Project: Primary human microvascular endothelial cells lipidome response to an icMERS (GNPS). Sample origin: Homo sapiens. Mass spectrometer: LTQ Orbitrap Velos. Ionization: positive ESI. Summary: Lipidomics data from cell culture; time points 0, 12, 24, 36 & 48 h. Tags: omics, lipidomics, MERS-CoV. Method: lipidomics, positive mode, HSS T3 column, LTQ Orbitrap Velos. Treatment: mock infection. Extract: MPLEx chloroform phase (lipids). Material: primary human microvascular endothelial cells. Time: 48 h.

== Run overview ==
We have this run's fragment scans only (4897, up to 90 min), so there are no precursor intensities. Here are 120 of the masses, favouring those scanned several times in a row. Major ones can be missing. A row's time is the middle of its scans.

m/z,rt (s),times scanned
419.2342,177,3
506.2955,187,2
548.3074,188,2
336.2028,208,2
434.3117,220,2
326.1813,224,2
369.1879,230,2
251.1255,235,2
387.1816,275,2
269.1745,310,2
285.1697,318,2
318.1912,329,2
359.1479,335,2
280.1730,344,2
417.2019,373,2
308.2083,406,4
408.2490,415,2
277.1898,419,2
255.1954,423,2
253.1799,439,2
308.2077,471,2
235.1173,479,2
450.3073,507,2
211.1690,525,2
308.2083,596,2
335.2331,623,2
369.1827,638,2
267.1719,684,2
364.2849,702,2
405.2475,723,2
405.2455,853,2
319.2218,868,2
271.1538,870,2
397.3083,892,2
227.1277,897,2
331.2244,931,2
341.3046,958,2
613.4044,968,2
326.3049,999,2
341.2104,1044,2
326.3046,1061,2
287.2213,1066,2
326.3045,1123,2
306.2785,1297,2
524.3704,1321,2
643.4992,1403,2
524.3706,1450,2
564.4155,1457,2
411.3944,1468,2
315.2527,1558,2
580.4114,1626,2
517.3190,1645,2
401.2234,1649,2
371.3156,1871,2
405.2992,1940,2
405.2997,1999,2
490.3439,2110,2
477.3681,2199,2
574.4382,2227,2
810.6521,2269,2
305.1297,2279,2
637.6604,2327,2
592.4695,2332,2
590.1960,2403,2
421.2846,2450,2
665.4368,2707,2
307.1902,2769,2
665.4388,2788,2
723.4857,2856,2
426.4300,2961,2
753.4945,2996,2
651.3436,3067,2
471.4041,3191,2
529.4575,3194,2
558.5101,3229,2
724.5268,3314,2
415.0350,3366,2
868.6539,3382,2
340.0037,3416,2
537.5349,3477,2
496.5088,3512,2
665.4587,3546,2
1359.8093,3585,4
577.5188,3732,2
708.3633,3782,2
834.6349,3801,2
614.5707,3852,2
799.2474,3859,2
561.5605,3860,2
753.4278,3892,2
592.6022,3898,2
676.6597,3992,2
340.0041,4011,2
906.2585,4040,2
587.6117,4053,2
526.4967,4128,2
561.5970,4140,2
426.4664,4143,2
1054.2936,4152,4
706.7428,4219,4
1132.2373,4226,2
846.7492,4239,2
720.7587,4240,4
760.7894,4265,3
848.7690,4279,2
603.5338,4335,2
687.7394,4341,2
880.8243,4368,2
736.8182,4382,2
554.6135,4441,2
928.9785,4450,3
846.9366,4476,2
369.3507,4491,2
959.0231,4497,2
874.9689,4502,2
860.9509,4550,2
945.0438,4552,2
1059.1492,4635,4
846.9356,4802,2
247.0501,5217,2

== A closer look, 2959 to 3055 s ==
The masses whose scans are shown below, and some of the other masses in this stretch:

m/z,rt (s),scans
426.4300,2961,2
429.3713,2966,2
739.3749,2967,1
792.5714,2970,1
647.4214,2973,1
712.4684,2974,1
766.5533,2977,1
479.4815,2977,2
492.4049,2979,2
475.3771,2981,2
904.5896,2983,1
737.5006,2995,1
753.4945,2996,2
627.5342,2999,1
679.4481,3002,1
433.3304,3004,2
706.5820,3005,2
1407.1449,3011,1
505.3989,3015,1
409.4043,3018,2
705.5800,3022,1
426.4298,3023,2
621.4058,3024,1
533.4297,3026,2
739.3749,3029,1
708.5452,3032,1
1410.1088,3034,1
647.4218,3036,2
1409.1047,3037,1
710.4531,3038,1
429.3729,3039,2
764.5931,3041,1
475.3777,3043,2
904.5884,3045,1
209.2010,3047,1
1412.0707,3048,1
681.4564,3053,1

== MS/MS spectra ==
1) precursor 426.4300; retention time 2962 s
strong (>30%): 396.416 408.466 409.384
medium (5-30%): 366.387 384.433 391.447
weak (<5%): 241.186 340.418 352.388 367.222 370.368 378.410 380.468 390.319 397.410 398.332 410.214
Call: The ion is C27H56NO2+. A better scan would help confirm this. Some main peaks are unassigned, so the spectrum may be mixed.

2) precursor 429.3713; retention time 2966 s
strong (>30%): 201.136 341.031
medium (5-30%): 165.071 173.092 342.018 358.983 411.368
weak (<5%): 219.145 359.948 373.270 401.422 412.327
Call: Likely siloxane background ion. A better scan would help confirm this. Estimated probability 0.93.

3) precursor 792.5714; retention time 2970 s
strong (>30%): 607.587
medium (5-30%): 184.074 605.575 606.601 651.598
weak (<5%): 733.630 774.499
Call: Probably PS 36:0, C42H82NO10P, as [M+H]+. A better scan would help confirm this. Estimated probability 0.87.

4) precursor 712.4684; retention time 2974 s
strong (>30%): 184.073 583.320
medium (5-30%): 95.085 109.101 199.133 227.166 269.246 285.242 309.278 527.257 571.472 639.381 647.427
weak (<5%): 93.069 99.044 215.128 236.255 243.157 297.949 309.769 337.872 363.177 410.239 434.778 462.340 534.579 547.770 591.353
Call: Tentative formulas, best first: C42H67NO6P+ 0.10. Fragments with one fitting formula: 109.101 C8H13+, 95.085 C7H11+.

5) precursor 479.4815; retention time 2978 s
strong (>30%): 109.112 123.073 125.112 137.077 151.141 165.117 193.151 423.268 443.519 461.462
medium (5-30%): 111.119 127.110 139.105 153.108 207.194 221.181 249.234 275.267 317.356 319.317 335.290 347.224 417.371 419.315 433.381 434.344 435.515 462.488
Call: Ion formula probably C32H63O2+. A better scan would help confirm this. Some main peaks are unassigned, so the spectrum may be mixed.

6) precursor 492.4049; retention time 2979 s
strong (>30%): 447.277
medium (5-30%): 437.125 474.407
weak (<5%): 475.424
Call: Ion formula probably C30H54NO4+. This ion alone may not settle the call. Some main peaks are unassigned, so the spectrum may be mixed.

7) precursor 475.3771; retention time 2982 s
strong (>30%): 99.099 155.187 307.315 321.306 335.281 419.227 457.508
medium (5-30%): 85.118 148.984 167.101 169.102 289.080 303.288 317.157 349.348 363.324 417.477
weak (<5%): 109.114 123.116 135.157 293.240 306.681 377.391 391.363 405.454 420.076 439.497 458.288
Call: Ion formula probably C30H51O4+. A better scan would help confirm this. Some main peaks are unassigned, so the spectrum may be mixed.

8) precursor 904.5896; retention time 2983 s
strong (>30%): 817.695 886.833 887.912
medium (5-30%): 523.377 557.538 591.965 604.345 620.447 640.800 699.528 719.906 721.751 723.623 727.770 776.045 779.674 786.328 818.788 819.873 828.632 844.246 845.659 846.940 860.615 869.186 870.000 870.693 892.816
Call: Ion formula probably C47H87NO13P+. Some main peaks are unassigned, so the spectrum may be mixed.

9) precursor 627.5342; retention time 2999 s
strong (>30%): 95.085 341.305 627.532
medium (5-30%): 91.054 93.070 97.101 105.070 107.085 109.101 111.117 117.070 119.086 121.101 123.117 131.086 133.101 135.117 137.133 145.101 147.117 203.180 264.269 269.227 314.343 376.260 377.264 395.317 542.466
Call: Ion formula probably C41H71O4+. Estimated probability 0.77.
Peaks:
627.532 C41H71O4+ precursor
395.317 C24H43O4+
376.260 C23H36O4+•
341.305 C21H41O3+
269.227 C20H29+
203.180 C15H23+
147.117 C11H15+
145.101 C11H13+
137.133 C10H17+
135.117 C10H15+
133.101 C10H13+
131.086 C10H11+
123.117 C9H15+
121.101 C9H13+
119.086 C9H11+
117.070 C9H9+
111.117 C8H15+
109.101 C8H13+
107.085 C8H11+
105.070 C8H9+
97.101 C7H13+
95.085 C7H11+
93.070 C7H9+
91.054 C7H7+

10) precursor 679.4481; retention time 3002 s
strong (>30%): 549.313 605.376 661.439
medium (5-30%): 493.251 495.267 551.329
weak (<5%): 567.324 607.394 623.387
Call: Tentative formulas, best first: C42H64O5P+ 0.41; C49H59O2+ 0.38; C32H63N4O11+ 0.13. Neutral losses: H2O to 661.439.

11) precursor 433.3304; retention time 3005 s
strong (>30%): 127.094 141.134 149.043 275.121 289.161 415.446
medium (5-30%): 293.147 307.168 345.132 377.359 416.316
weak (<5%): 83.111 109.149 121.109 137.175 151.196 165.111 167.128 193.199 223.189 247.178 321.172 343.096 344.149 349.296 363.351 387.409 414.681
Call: Ion formula probably C27H45O4+. A better scan would help confirm this. Some main peaks are unassigned, so the spectrum may be mixed.

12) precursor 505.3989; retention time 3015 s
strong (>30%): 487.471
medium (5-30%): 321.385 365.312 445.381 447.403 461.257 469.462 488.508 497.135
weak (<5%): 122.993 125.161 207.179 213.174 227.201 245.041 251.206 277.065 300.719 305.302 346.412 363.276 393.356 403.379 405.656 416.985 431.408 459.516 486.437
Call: Ion formula probably C30H53N2O4+. A better scan would help confirm this. Some main peaks are unassigned, so the spectrum may be mixed.

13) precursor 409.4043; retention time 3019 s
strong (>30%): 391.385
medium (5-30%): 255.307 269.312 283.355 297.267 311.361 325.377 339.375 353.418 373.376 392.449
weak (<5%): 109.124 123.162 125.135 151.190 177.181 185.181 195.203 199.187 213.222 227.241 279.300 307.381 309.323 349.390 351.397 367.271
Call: The ion is C27H53O2+. A better scan would help confirm this. Some main peaks are unassigned, so the spectrum may be mixed.

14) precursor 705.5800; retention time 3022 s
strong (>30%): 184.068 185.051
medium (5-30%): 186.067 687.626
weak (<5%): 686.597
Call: Ion formula probably C40H82O7P+. Some main peaks are unassigned, so the spectrum may be mixed.

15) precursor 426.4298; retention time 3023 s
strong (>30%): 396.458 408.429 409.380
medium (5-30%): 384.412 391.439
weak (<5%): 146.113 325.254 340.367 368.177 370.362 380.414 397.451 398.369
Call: The ion is C27H56NO2+. A better scan would help confirm this. Some main peaks are unassigned, so the spectrum may be mixed.

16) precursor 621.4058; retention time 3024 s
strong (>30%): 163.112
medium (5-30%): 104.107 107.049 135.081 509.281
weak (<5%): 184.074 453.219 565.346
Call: Fragments with one fitting formula: 163.112 C11H15O+, 135.081 C9H11O+, 104.107 C5H14NO+.

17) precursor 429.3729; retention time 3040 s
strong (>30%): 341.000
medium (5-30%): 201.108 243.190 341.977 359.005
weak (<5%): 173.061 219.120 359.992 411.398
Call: Likely siloxane background ion. A better scan would help confirm this. Estimated probability 0.93.

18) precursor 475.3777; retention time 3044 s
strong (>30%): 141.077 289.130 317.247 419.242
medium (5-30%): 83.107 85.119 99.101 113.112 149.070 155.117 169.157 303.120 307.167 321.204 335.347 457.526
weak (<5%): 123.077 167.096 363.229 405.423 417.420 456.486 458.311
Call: Ion formula probably C30H51O4+. A better scan would help confirm this. Some main peaks are unassigned, so the spectrum may be mixed.

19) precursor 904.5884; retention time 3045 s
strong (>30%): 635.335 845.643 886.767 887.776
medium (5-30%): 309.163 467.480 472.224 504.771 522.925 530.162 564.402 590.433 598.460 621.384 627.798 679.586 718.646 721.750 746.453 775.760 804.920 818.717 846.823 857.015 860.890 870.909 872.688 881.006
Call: Ion formula probably C47H87NO13P+. Some main peaks are unassigned, so the spectrum may be mixed.

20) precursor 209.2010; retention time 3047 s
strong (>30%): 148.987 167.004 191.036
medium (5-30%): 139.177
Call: The ion is C13H25N2+. A better scan would help confirm this. Some main peaks are unassigned, so the spectrum may be mixed.

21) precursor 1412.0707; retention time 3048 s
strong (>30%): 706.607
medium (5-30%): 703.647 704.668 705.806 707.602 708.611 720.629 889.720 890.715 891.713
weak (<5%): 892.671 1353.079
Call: Ion formula probably C76H153N2O16P2+. This ion alone may not settle the call. Some main peaks are unassigned, so the spectrum may be mixed.

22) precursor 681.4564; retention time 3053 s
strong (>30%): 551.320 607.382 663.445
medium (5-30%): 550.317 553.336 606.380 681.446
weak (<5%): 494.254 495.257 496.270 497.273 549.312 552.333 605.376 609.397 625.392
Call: Tentative formulas, best first: C38H65O10+ 0.88. The first would be C38H64O10 as [M+H]+. If C38H65O10+: peaks explained: 663.445 C38H63O9+, 607.382 C34H55O9+, 553.336 C30H49O9+, 551.320 C30H47O9+. Neutral losses: H2O to 663.445.

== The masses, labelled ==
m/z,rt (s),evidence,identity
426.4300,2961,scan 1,probably C27H56NO2+ (the spectrum may be mixed)
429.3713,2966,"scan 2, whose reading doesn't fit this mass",unknown
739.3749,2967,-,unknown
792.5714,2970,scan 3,"likely PS 36:0, C42H82NO10P [M+H]+"
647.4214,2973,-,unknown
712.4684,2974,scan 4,unknown
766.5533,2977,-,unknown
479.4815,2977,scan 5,tentatively C32H63O2+ (the spectrum may be mixed)
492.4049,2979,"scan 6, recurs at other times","tentatively C30H54NO4+ (the spectrum may be mixed) (perhaps background, or a peak's tail)"
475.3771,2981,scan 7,tentatively C30H51O4+ (the spectrum may be mixed)
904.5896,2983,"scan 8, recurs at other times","tentatively C47H87NO13P+ (the spectrum may be mixed) (perhaps background, or a peak's tail)"
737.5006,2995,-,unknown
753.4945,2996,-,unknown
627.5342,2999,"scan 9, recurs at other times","tentatively C41H71O4+ (perhaps background, or a peak's tail)"
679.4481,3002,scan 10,unknown
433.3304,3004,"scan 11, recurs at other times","tentatively C27H45O4+ (the spectrum may be mixed) (perhaps background, or a peak's tail)"
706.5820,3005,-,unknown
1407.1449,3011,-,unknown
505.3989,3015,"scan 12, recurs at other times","tentatively C30H53N2O4+ (the spectrum may be mixed) (perhaps background, or a peak's tail)"
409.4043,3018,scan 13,probably C27H53O2+ (the spectrum may be mixed)
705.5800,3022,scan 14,tentatively C40H82O7P+ (the spectrum may be mixed)
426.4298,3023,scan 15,probably C27H56NO2+ (the spectrum may be mixed)
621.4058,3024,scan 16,unknown
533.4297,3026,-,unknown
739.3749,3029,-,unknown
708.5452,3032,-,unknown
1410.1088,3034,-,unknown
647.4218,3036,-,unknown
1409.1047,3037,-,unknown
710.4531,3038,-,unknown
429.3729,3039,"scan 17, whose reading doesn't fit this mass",unknown
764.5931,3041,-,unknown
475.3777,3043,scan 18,tentatively C30H51O4+ (the spectrum may be mixed)
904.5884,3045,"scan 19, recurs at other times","tentatively C47H87NO13P+ (the spectrum may be mixed) (perhaps background, or a peak's tail)"
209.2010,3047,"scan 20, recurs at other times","probably C13H25N2+ (the spectrum may be mixed) (perhaps background, or a peak's tail)"
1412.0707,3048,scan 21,tentatively C76H153N2O16P2+ (the spectrum may be mixed)
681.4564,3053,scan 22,unknown